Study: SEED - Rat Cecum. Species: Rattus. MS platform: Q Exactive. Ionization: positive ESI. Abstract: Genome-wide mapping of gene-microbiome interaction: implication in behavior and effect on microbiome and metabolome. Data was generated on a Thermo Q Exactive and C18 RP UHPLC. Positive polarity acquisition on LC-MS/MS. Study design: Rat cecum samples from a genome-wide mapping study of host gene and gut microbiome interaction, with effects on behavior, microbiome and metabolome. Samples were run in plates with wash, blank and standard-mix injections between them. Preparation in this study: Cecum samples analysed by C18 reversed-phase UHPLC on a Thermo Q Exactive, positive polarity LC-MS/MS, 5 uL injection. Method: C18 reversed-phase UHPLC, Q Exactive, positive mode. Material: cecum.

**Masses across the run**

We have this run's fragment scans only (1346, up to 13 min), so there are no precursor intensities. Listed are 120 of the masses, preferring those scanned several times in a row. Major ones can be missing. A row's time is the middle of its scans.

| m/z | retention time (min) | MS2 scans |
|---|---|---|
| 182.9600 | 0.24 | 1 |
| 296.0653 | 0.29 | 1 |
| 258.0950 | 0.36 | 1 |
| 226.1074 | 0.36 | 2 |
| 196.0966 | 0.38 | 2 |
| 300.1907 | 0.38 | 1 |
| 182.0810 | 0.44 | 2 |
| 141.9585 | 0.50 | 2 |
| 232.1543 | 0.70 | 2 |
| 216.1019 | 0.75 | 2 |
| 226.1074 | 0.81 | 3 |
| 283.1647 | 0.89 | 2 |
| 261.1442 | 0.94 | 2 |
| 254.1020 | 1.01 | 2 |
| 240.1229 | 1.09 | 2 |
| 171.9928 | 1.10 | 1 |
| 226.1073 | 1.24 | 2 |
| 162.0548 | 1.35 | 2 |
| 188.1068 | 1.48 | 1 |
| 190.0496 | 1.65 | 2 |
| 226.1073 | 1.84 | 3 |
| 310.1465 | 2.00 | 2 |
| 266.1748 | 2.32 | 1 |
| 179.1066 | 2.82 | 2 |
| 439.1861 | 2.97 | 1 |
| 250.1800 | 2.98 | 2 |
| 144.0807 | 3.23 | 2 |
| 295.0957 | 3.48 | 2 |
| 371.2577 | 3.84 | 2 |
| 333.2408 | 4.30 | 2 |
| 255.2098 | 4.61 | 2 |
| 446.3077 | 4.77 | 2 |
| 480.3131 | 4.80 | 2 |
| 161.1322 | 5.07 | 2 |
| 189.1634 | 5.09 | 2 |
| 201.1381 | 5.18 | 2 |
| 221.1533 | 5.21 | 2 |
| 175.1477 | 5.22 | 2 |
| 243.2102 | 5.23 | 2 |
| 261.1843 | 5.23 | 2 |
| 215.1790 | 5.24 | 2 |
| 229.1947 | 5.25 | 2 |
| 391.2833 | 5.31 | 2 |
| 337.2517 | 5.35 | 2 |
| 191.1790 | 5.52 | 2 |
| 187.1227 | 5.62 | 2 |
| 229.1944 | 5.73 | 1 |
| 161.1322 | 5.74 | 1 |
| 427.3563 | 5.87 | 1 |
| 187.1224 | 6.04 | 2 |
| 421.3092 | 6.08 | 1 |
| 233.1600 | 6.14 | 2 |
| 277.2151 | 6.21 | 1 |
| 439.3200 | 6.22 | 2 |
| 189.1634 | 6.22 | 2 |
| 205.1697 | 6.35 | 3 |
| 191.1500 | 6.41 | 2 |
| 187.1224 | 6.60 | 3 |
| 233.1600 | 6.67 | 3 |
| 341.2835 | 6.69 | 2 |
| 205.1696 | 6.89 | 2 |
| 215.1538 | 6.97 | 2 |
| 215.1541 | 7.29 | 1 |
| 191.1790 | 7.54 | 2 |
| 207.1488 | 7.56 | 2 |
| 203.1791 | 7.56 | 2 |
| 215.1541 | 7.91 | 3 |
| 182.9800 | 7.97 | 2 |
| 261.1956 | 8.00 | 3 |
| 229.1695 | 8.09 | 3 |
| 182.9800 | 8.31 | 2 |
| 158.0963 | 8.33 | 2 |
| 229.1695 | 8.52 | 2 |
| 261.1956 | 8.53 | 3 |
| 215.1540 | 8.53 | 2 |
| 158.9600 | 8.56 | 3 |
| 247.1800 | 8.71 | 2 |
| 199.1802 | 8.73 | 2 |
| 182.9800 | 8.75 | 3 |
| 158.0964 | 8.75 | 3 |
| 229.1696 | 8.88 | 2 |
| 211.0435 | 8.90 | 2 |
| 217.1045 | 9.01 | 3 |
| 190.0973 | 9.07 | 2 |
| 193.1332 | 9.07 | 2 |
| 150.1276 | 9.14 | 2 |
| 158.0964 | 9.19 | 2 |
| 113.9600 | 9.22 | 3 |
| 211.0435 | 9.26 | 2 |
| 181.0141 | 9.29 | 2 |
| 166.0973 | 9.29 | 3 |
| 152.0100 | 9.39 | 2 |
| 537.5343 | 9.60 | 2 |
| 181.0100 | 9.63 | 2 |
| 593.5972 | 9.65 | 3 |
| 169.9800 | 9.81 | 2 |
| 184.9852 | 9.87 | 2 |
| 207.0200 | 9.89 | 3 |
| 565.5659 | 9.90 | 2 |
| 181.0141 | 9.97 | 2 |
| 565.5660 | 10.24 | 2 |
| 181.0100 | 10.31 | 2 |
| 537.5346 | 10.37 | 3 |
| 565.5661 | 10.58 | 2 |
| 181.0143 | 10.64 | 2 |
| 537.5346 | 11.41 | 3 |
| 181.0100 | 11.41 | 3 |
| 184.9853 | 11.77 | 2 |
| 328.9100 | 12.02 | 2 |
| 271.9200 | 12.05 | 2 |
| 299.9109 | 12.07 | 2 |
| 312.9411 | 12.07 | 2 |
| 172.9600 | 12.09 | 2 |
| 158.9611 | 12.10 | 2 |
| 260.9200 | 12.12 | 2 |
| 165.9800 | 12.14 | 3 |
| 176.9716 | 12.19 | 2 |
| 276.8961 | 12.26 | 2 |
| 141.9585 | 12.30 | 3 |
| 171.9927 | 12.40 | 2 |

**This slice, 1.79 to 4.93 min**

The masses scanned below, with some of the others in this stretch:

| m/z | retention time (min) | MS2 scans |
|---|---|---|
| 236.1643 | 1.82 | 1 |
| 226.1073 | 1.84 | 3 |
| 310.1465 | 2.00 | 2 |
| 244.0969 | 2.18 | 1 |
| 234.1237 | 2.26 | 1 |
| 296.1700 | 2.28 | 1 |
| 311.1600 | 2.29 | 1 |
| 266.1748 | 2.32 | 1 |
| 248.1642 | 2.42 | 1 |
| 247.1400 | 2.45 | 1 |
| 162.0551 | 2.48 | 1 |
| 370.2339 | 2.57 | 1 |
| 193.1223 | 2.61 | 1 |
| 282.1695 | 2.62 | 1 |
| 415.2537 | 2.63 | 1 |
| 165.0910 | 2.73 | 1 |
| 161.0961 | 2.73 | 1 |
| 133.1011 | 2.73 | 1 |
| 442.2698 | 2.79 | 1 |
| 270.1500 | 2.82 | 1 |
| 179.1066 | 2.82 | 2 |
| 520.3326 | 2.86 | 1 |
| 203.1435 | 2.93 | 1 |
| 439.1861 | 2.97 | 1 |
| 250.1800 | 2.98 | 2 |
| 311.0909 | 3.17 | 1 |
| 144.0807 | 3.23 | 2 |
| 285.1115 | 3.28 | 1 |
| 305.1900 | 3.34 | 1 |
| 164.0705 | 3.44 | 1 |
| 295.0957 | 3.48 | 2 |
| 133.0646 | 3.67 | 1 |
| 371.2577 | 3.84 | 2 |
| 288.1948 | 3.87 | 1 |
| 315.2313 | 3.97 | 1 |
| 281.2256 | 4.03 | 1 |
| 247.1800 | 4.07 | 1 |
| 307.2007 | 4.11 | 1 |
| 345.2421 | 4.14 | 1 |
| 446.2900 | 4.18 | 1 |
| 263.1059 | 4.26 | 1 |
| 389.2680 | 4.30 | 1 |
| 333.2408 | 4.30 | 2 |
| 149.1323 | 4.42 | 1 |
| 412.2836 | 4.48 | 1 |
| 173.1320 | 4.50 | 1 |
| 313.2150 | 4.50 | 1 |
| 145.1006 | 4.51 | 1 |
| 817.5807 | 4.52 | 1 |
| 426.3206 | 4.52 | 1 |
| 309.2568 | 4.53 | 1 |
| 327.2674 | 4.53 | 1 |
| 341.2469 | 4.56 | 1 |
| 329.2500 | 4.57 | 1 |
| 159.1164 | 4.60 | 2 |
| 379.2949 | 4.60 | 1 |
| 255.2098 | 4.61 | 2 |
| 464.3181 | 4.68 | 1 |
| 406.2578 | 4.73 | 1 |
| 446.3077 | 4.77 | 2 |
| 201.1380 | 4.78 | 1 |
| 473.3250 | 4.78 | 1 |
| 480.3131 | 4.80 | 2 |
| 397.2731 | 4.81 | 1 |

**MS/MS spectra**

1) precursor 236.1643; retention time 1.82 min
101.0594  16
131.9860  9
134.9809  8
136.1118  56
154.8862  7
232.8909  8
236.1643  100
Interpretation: Composition C14H22NO2+; not identified further. Estimated probability 0.98.
Assigned peaks: 101.0594 = C5H9O2+; 136.1118 = C9H14N+; 236.1643 = C14H22NO2+ precursor

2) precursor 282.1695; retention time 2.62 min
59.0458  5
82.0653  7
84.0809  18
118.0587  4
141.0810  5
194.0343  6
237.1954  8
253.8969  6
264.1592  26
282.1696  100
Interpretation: C15H24NO4+; most likely C15H23NO4 as [M+H]+. No structure assigned. Estimated probability 0.95.
Assigned peaks: 82.0653 = C5H8N+; 84.0809 = C5H10N+; 264.1592 = C15H22NO3+; 282.1696 = C15H24NO4+ precursor
Possible structures for C15H23NO4 [M+H]+ (probability): ethyl 4-[bis(2-hydroxypropyl)amino]benzoate, CCOC(=O)c1ccc(N(CC(C)O)CC(C)O)cc1: 41%; not listed: 59%

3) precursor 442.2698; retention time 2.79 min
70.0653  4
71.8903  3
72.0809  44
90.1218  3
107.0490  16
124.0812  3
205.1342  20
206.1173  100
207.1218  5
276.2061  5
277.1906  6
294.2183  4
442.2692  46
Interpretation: C25H36N3O4+; most likely C25H35N3O4 as [M+H]+. No structure assigned. Estimated probability 0.95.
Assigned peaks: 70.0653 = C4H8N+; 72.0809 = C4H10N+; 107.0490 = C7H7O+; 205.1342 = C12H17N2O+; 206.1173 = C12H16NO2+; 276.2061 = C16H26N3O+; 277.1906 = C16H25N2O2+; 294.2183 = C16H28N3O2+; 442.2692 = C25H36N3O4+ precursor
Possible structures for C25H35N3O4 [M+H]+ (probability): NCCCCN(CCCNC(=O)CCc1ccc(O)cc1)C(=O)CCc1ccc(O)cc1 (in silico): 17%; O=C(CCc1ccc(O)cc1)NCCCCNCCCNC(=O)CCc1ccc(O)cc1 (in silico): 3%; not listed: 80%

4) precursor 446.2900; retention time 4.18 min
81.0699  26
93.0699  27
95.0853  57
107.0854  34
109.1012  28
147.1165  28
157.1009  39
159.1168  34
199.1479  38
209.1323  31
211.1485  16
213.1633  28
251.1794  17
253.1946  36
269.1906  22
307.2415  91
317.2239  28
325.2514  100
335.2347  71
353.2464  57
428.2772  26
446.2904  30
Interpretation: Composition C26H40NO5+; not identified further. Estimated probability 0.99.
Assigned peaks: 81.0699 = C6H9+; 93.0699 = C7H9+; 95.0853 = C7H11+; 107.0854 = C8H11+; 109.1012 = C8H13+; 147.1165 = C11H15+; 157.1009 = C12H13+; 159.1168 = C12H15+; 199.1479 = C15H19+; 209.1323 = C16H17+; 211.1485 = C16H19+; 213.1633 = C16H21+; 251.1794 = C19H23+; 253.1946 = C19H25+; 269.1906 = C19H25O+; 307.2415 = C23H31+; 325.2514 = C23H33O+; 353.2464 = C24H33O2+; 428.2772 = C26H38NO4+; 446.2904 = C26H40NO5+ precursor
Possible structures (probability): Glyco-delta22-omega-muricholic acid, CC(C=CC(=O)NCC(=O)O)C1CCC2C3C(O)C(O)C4CC(O)CCC4(C)C3CCC12C as [M+H-H2O]+: 6%; CC(=CCC(=O)NCC(=O)O)C1CCC2C3C(=O)CC4CC(O)CCC4(C)C3CCC12C as [M+H]+ (in silico): 4%; not listed: 90%

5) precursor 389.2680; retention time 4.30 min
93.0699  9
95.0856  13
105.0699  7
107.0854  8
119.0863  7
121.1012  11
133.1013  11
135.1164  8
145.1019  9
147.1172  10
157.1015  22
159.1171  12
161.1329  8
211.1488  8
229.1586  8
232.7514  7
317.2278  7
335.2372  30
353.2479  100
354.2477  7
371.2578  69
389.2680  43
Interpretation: Composition C24H37O4+; not identified further. Estimated probability 1.00. Likely class: Steroids and steroid derivatives.
Assigned peaks: 93.0699 = C7H9+; 95.0856 = C7H11+; 105.0699 = C8H9+; 107.0854 = C8H11+; 119.0863 = C9H11+; 121.1012 = C9H13+; 133.1013 = C10H13+; 135.1164 = C10H15+; 145.1019 = C11H13+; 147.1172 = C11H15+; 157.1015 = C12H13+; 159.1171 = C12H15+; 161.1329 = C12H17+; 211.1488 = C16H19+; 229.1586 = C16H21O+; 335.2372 = C24H31O+; 353.2479 = C24H33O2+; 371.2578 = C24H35O3+; 389.2680 = C24H37O4+ precursor

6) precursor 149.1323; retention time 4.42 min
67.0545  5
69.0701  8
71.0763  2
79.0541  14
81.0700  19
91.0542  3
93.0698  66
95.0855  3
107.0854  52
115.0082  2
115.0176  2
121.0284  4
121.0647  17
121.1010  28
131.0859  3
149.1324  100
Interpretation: Composition C11H17+; not identified further. Estimated probability 1.00.
Assigned peaks: 67.0545 = C5H7+; 69.0701 = C5H9+; 79.0541 = C6H7+; 81.0700 = C6H9+; 93.0698 = C7H9+; 95.0855 = C7H11+; 107.0854 = C8H11+; 121.1010 = C9H13+; 149.1324 = C11H17+ precursor

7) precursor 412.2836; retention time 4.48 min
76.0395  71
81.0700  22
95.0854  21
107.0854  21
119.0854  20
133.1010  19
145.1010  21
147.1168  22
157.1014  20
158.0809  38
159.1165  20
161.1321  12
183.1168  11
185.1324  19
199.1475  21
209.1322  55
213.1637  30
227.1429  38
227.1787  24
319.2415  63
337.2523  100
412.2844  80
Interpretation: Composition C26H38NO3+; not identified further. Estimated probability 0.99.
Assigned peaks: 76.0395 = C2H6NO2+; 81.0700 = C6H9+; 95.0854 = C7H11+; 107.0854 = C8H11+; 119.0854 = C9H11+; 133.1010 = C10H13+; 145.1010 = C11H13+; 147.1168 = C11H15+; 157.1014 = C12H13+; 158.0809 = C7H12NO3+; 159.1165 = C12H15+; 161.1321 = C12H17+; 183.1168 = C14H15+; 185.1324 = C14H17+; 199.1475 = C15H19+; 209.1322 = C16H17+; 213.1637 = C16H21+; 227.1429 = C16H19O+; 227.1787 = C17H23+; 319.2415 = C24H31+; 337.2523 = C24H33O+; 412.2844 = C26H38NO3+ precursor

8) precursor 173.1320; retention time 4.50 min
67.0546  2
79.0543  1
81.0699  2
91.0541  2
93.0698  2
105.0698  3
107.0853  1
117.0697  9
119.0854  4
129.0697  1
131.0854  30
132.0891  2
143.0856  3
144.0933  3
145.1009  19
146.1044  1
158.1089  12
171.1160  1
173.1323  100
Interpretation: Composition C13H17+; not identified further. Estimated probability 1.00.
Assigned peaks: 67.0546 = C5H7+; 79.0543 = C6H7+; 81.0699 = C6H9+; 91.0541 = C7H7+; 93.0698 = C7H9+; 105.0698 = C8H9+; 117.0697 = C9H9+; 119.0854 = C9H11+; 129.0697 = C10H9+; 131.0854 = C10H11+; 143.0856 = C11H11+; 144.0933 = C11H12+•; 145.1009 = C11H13+; 158.1089 = C12H14+•; 173.1323 = C13H17+ precursor

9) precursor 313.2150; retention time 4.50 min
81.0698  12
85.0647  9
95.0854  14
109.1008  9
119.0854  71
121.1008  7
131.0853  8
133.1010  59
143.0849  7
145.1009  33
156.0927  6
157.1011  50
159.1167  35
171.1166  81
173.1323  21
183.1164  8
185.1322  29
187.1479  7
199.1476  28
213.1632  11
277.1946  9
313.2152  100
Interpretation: Best ion formula, uncertain: C21H29O2+. Estimated probability 0.81.
Assigned peaks: 81.0698 = C6H9+; 85.0647 = C5H9O+; 95.0854 = C7H11+; 109.1008 = C8H13+; 119.0854 = C9H11+; 121.1008 = C9H13+; 131.0853 = C10H11+; 133.1010 = C10H13+; 143.0849 = C11H11+; 145.1009 = C11H13+; 157.1011 = C12H13+; 159.1167 = C12H15+; 171.1166 = C13H15+; 173.1323 = C13H17+; 183.1164 = C14H15+; 185.1322 = C14H17+; 187.1479 = C14H19+; 199.1476 = C15H19+; 213.1632 = C16H21+; 277.1946 = C21H25+; 313.2152 = C21H29O2+ precursor

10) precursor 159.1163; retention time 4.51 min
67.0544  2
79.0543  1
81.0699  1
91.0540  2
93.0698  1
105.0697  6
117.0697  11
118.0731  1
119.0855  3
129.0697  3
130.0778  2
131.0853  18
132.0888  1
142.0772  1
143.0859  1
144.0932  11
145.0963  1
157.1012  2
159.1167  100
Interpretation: Composition C12H15+; not identified further. Estimated probability 1.00.
Assigned peaks: 67.0544 = C5H7+; 79.0543 = C6H7+; 81.0699 = C6H9+; 91.0540 = C7H7+; 93.0698 = C7H9+; 105.0697 = C8H9+; 117.0697 = C9H9+; 119.0855 = C9H11+; 129.0697 = C10H9+; 130.0778 = C10H10+•; 131.0853 = C10H11+; 143.0859 = C11H11+; 144.0932 = C11H12+•; 159.1167 = C12H15+ precursor

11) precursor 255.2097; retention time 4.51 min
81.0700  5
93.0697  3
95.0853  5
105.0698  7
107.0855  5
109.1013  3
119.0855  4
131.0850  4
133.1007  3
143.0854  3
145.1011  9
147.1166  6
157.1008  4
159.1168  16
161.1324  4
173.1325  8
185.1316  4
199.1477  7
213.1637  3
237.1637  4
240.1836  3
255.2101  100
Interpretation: Composition C19H27+; not identified further. Estimated probability 0.96.
Assigned peaks: 81.0700 = C6H9+; 93.0697 = C7H9+; 95.0853 = C7H11+; 105.0698 = C8H9+; 107.0855 = C8H11+; 109.1013 = C8H13+; 119.0855 = C9H11+; 131.0850 = C10H11+; 133.1007 = C10H13+; 143.0854 = C11H11+; 145.1011 = C11H13+; 147.1166 = C11H15+; 157.1008 = C12H13+; 159.1168 = C12H15+; 161.1324 = C12H17+; 173.1325 = C13H17+; 185.1316 = C14H17+; 199.1477 = C15H19+; 213.1637 = C16H21+; 255.2101 = C19H27+ precursor
Possible structures (probability): Androsterone, CC12CCC3C(CCC4CC(O)CCC43C)C1CCC2=O as [M+H-2H2O]+: 17%; CC12CCCC1C1=CC=C3C=CCCC3(C)C1CC2 as [M+H]+: 16%; not listed: 67%

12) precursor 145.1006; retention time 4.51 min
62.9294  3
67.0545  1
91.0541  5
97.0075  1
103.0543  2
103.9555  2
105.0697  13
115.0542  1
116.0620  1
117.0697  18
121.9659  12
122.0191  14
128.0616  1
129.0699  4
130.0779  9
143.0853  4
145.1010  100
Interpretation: Composition C11H13+; not identified further. Estimated probability 1.00.
Assigned peaks: 67.0545 = C5H7+; 91.0541 = C7H7+; 103.0543 = C8H7+; 105.0697 = C8H9+; 115.0542 = C9H7+; 117.0697 = C9H9+; 129.0699 = C10H9+; 130.0779 = C10H10+•; 145.1010 = C11H13+ precursor

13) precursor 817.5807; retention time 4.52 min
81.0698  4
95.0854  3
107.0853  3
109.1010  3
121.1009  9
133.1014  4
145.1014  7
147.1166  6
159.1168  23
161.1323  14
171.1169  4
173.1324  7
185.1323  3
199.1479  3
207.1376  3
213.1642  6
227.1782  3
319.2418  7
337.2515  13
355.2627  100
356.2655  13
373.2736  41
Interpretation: Composition C48H81O10+; not identified further. Estimated probability 1.00.
Assigned peaks: 121.1009 = C9H13+; 145.1014 = C11H13+; 147.1166 = C11H15+; 159.1168 = C12H15+; 161.1323 = C12H17+; 173.1324 = C13H17+; 213.1642 = C16H21+; 319.2418 = C24H31+; 337.2515 = C24H33O+; 355.2627 = C24H35O2+; 373.2736 = C24H37O3+

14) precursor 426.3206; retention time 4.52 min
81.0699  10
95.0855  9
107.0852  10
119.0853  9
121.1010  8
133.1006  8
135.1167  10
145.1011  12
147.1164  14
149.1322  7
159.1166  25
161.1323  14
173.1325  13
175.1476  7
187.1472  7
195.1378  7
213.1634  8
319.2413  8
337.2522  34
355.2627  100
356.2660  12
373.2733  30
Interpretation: [M+NH4]+ of C24H40O5, probably Muricholic acid, CC(CCC(=O)O)C1CCC2C3C(O)C(O)C4CC(O)CCC4(C)C3CCC12C. Estimated probability 0.73.
Assigned peaks: 81.0699 = C6H9+; 95.0855 = C7H11+; 107.0852 = C8H11+; 119.0853 = C9H11+; 121.1010 = C9H13+; 133.1006 = C10H13+; 135.1167 = C10H15+; 145.1011 = C11H13+; 147.1164 = C11H15+; 149.1322 = C11H17+; 159.1166 = C12H15+; 161.1323 = C12H17+; 173.1325 = C13H17+; 175.1476 = C13H19+; 187.1472 = C14H19+; 195.1378 = C12H19O2+; 213.1634 = C16H21+; 337.2522 = C24H33O+; 355.2627 = C24H35O2+; 373.2733 = C24H37O3+
Possible structures for C24H40O5 [M+NH4]+ (probability): Muricholic acid, CC(CCC(=O)O)C1CCC2C3C(O)C(O)C4CC(O)CCC4(C)C3CCC12C: 73%; CC(CCC(=O)O)C1CCC2C3C(O)CC4CC(O)CCC4(C)C3C(O)CC12C: 5%; not listed: 22%

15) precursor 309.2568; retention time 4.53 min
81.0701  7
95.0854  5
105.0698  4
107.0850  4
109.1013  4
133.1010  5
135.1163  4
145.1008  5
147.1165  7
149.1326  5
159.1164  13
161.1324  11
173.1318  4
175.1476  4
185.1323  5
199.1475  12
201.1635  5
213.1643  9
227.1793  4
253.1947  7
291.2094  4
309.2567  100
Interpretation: Composition C23H33+; not identified further. This ion alone may not settle the call. Estimated probability 0.98.
Assigned peaks: 81.0701 = C6H9+; 95.0854 = C7H11+; 105.0698 = C8H9+; 107.0850 = C8H11+; 109.1013 = C8H13+; 133.1010 = C10H13+; 135.1163 = C10H15+; 145.1008 = C11H13+; 147.1165 = C11H15+; 149.1326 = C11H17+; 159.1164 = C12H15+; 161.1324 = C12H17+; 173.1318 = C13H17+; 175.1476 = C13H19+; 185.1323 = C14H17+; 199.1475 = C15H19+; 201.1635 = C15H21+; 213.1643 = C16H21+; 227.1793 = C17H23+; 253.1947 = C19H25+; 309.2567 = C23H33+ precursor

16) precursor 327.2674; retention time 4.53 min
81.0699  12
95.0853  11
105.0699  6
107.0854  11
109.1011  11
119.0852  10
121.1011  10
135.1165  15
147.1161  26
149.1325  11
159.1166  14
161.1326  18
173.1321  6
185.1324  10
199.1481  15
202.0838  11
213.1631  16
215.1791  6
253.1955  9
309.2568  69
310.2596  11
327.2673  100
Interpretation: Composition C23H35O+; not identified further. Estimated probability 1.00.
Assigned peaks: 81.0699 = C6H9+; 95.0853 = C7H11+; 105.0699 = C8H9+; 107.0854 = C8H11+; 109.1011 = C8H13+; 119.0852 = C9H11+; 121.1011 = C9H13+; 135.1165 = C10H15+; 147.1161 = C11H15+; 149.1325 = C11H17+; 159.1166 = C12H15+; 161.1326 = C12H17+; 173.1321 = C13H17+; 185.1324 = C14H17+; 199.1481 = C15H19+; 213.1631 = C16H21+; 215.1791 = C16H23+; 253.1955 = C19H25+; 309.2568 = C23H33+; 327.2673 = C23H35O+ precursor
Possible structures for C23H34O [M+H]+ (probability): C=C1C=CCC23CCC4C(CCC5CC(O)CCC54C)C2CCC13: 7%; C#CC(C)C1CCC2C3CC=C4CC(O)CCC4(C)C3CCC12C: 6%; CC1CC(O)CC2CCC3=C4CCC5CCCCC5C4=CCC3C12: 3%; not listed: 84%

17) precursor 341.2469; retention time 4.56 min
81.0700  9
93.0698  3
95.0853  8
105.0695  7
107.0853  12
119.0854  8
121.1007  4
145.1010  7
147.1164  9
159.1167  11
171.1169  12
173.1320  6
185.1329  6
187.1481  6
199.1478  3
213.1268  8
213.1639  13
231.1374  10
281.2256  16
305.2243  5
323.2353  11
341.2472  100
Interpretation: C23H33O2+; most likely C23H36O4 as [M+H-2H2O]+. No structure assigned. Estimated probability 0.84.
Assigned peaks: 81.0700 = C6H9+; 93.0698 = C7H9+; 95.0853 = C7H11+; 105.0695 = C8H9+; 107.0853 = C8H11+; 119.0854 = C9H11+; 121.1007 = C9H13+; 145.1010 = C11H13+; 147.1164 = C11H15+; 159.1167 = C12H15+; 171.1169 = C13H15+; 173.1320 = C13H17+; 185.1329 = C14H17+; 187.1481 = C14H19+; 199.1478 = C15H19+; 213.1268 = C15H17O+; 213.1639 = C16H21+; 231.1374 = C15H19O2+; 281.2256 = C21H29+; 323.2353 = C23H31O+; 341.2472 = C23H33O2+ precursor
Possible structures for C23H36O4 [M+H-2H2O]+ (probability): CC(CC(=O)O)C1CCC2C3C=CC4CC(O)CCC4(C)C3CC(O)C12C: 8%; CC(CC(=O)O)C1C=CC2C3C(O)CC4CC(O)CCC4(C)C3CCC12C (in silico): 3%; not listed: 89%

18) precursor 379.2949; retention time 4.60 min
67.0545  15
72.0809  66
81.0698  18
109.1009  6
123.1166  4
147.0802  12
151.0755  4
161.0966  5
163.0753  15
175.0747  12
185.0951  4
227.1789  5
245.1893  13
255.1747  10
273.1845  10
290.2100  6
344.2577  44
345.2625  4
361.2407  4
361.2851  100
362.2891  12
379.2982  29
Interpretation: C22H39N2O3+; most likely C22H38N2O3 as [M+H]+. No structure assigned. Estimated probability 0.90.
Assigned peaks: 67.0545 = C5H7+; 72.0809 = C4H10N+; 81.0698 = C6H9+; 109.1009 = C8H13+; 123.1166 = C9H15+; 147.0802 = C10H11O+; 161.0966 = C11H13O+; 163.0753 = C10H11O2+; 175.0747 = C11H11O2+; 185.0951 = C13H13O+; 245.1893 = C17H25O+; 290.2100 = C18H28NO2+; 344.2577 = C22H34NO2+; 361.2851 = C22H37N2O2+; 379.2982 = C22H39N2O3+ precursor

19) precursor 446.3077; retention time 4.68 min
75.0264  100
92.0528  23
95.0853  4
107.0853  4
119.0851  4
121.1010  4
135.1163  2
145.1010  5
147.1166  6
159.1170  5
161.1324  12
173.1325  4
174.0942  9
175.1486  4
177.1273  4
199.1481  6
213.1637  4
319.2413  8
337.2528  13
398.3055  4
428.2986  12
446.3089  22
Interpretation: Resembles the [M+H-2H2O]+ spectrum of Met-bMCA (CSCCC(NC(=O)CCC(C)C1CCC2C3C(O)C(O)C4CC(O)CCC4(C)C3CCC12C)C(=O)O, m/z 504.3142); the precursor differs by -C2H2O2. 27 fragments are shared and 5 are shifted. Ion formula C27H44NO2S+. The scaffold is a hypothesis.
Assigned peaks: 75.0264 = C3H7S+; 92.0528 = C3H10NS+; 95.0853 = C7H11+; 107.0853 = C8H11+; 119.0851 = C9H11+; 121.1010 = C9H13+; 135.1163 = C10H15+; 145.1010 = C11H13+; 147.1166 = C11H15+; 159.1170 = C12H15+; 161.1324 = C12H17+; 173.1325 = C13H17+; 174.0942 = C8H16NOS+; 175.1486 = C13H19+; 177.1273 = C12H17O+; 199.1481 = C15H19+; 213.1637 = C16H21+; 319.2413 = C24H31+; 337.2528 = C24H33O+; 398.3055 = C26H40NO2+; 428.2986 = C27H42NOS+; 446.3089 = C27H44NO2S+ precursor

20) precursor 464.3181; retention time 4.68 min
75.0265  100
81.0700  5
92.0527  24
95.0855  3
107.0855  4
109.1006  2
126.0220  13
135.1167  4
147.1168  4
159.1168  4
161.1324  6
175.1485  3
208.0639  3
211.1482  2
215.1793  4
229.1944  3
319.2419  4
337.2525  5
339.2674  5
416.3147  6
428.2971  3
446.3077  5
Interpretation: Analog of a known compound (CSCCNC1CCC2(C)C(C1)CC(O)C1C2CC(O)C2(C)C(C(C)CCC(=O)O)CCC12); mass difference -18.0106, -H2O. 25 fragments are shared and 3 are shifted. That gives C27H46NO3S+. The scaffold is a hypothesis.
Assigned peaks: 75.0265 = C3H7S+; 81.0700 = C6H9+; 92.0527 = C3H10NS+; 95.0855 = C7H11+; 107.0855 = C8H11+; 109.1006 = C8H13+; 135.1167 = C10H15+; 147.1168 = C11H15+; 159.1168 = C12H15+; 161.1324 = C12H17+; 211.1482 = C16H19+; 319.2419 = C24H31+; 337.2525 = C24H33O+; 428.2971 = C27H42NOS+; 446.3077 = C27H44NO2S+

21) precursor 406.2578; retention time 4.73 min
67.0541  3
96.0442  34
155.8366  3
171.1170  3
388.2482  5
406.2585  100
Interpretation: Composition C23H36NO5+; not identified further. Estimated probability 0.99.
Assigned peaks: 67.0541 = C5H7+; 96.0442 = C5H6NO+; 171.1170 = C13H15+; 388.2482 = C23H34NO4+; 406.2585 = C23H36NO5+ precursor

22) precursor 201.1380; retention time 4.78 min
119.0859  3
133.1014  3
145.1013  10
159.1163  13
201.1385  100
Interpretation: C13H17N2+; most likely C13H16N2 as [M+H]+. No structure assigned. Estimated probability 0.93.
Assigned peaks: 119.0859 = C9H11+; 133.1014 = C10H13+; 145.1013 = C11H13+; 159.1163 = C12H15+; 201.1385 = C13H17N2+ precursor

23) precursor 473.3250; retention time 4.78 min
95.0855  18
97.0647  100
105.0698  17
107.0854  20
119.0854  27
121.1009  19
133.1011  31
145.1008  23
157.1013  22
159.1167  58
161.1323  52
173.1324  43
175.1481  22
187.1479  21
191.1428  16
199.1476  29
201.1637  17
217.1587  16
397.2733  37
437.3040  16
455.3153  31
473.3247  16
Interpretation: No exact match. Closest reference: Asiatic Acid, CC1CCC2(C(=O)O)CCC3(C)C(=CCC4C5(C)CC(O)C(O)C(C)(CO)C5CCC43C)C2C1C ([M+H-H2O]+ 471.3469), shifted by +1.9793 (+O -CH2). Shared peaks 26, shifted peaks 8. Ion formula C29H45O5+. The link is tentative.
Assigned peaks: 95.0855 = C7H11+; 97.0647 = C6H9O+; 105.0698 = C8H9+; 107.0854 = C8H11+; 119.0854 = C9H11+; 121.1009 = C9H13+; 133.1011 = C10H13+; 145.1008 = C11H13+; 157.1013 = C12H13+; 159.1167 = C12H15+; 161.1323 = C12H17+; 173.1324 = C13H17+; 175.1481 = C13H19+; 187.1479 = C14H19+; 191.1428 = C13H19O+; 199.1476 = C15H19+; 201.1637 = C15H21+; 217.1587 = C15H21O+; 437.3040 = C29H41O3+; 455.3153 = C29H43O4+; 473.3247 = C29H45O5+ precursor

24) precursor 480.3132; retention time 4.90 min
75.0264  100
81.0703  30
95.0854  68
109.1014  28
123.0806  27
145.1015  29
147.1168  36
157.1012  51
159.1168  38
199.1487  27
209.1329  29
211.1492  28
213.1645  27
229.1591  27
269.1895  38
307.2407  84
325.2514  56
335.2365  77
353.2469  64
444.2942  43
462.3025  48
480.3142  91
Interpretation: C27H46NO4S+; most likely C27H45NO4S as [M+H]+. No structure assigned. Estimated probability 0.94.
Assigned peaks: 75.0264 = C3H7S+; 81.0703 = C6H9+; 95.0854 = C7H11+; 109.1014 = C8H13+; 123.0806 = C8H11O+; 145.1015 = C11H13+; 147.1168 = C11H15+; 157.1012 = C12H13+; 159.1168 = C12H15+; 199.1487 = C15H19+; 209.1329 = C16H17+; 213.1645 = C16H21+; 229.1591 = C16H21O+; 269.1895 = C19H25O+; 325.2514 = C23H33O+; 335.2365 = C24H31O+; 353.2469 = C24H33O2+; 444.2942 = C27H42NO2S+; 462.3025 = C27H44NO3S+; 480.3142 = C27H46NO4S+ precursor
Possible structures for C27H45NO4S [M+H]+ (probability): CSCCNC(=O)C=CC(C)C1CCC2C3C(O)C(O)C4CC(O)CCC4(C)C3CCC12C (in silico): 11%; CSCCNC(=O)CC=C(C)C1CCC2C3C(O)CC4CC(O)CCC4(C)C3CC(O)C12C (in silico): 4%; not listed: 85%

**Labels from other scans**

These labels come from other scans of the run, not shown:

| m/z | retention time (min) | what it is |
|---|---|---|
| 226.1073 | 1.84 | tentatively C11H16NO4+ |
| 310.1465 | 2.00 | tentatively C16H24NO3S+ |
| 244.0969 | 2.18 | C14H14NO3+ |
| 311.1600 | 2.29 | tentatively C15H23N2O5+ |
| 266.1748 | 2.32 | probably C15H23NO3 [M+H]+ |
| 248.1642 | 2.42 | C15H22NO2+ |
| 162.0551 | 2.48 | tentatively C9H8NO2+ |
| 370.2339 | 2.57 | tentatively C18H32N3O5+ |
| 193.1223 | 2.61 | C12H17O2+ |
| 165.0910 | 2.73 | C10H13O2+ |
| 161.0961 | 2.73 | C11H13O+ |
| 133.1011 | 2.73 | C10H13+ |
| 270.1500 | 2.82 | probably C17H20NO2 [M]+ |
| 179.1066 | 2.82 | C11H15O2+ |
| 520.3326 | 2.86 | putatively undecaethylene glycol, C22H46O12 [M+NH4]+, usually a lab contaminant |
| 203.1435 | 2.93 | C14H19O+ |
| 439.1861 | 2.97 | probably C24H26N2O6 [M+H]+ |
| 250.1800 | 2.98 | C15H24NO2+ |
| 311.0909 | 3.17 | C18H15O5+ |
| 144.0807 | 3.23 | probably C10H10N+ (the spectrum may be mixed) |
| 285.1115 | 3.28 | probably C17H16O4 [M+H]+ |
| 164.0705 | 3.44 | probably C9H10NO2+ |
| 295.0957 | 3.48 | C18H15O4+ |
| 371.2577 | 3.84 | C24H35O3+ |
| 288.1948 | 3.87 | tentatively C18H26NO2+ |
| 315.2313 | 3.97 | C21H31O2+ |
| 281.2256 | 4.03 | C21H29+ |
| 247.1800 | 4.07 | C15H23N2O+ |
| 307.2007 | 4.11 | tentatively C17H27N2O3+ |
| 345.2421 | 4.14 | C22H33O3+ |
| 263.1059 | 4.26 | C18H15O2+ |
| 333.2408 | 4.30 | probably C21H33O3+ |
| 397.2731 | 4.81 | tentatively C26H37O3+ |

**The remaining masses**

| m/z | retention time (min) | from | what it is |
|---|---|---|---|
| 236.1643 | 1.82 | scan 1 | C14H22NO2+ |
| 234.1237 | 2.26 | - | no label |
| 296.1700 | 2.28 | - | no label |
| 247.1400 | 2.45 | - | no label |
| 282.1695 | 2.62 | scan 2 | probably C15H23NO4 [M+H]+ |
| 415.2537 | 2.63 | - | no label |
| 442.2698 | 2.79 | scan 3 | probably C25H35N3O4 [M+H]+ |
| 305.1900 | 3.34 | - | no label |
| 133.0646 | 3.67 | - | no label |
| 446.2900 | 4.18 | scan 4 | C26H40NO5+ |
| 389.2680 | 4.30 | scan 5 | C24H37O4+ |
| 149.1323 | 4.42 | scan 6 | C11H17+ |
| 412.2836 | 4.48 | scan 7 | C26H38NO3+ |
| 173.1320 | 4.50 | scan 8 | C13H17+ |
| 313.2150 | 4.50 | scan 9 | tentatively C21H29O2+ |
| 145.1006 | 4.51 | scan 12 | C11H13+ |
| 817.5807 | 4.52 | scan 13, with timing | probably [2M+H]+ of the molecule that gives 426.3206 (likely Muricholic acid) |
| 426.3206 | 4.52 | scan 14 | likely Muricholic acid, C24H40O5 [M+NH4]+ |
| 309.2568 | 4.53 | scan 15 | probably C23H33+ |
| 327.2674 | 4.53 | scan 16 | C23H35O+ |
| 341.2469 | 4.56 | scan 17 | probably C23H36O4 [M+H-2H2O]+ |
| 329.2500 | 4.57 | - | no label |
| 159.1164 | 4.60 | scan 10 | C12H15+ |
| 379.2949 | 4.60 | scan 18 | probably C22H38N2O3 [M+H]+ |
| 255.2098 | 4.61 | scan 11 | C19H27+ |
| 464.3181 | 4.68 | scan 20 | C27H46NO3S+ |
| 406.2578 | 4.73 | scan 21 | C23H36NO5+ |
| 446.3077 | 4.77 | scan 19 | C27H44NO2S+ |
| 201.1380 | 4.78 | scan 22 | probably C13H16N2 [M+H]+ |
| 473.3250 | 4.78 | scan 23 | C29H45O5+ |
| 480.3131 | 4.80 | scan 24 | probably C27H45NO4S [M+H]+ |

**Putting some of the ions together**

- At 4.52 min, 2 masses probably come from one molecule, likely Muricholic acid (C24H40O5): 426.3206 [M+NH4]+ and 817.5807 [2M+H]+.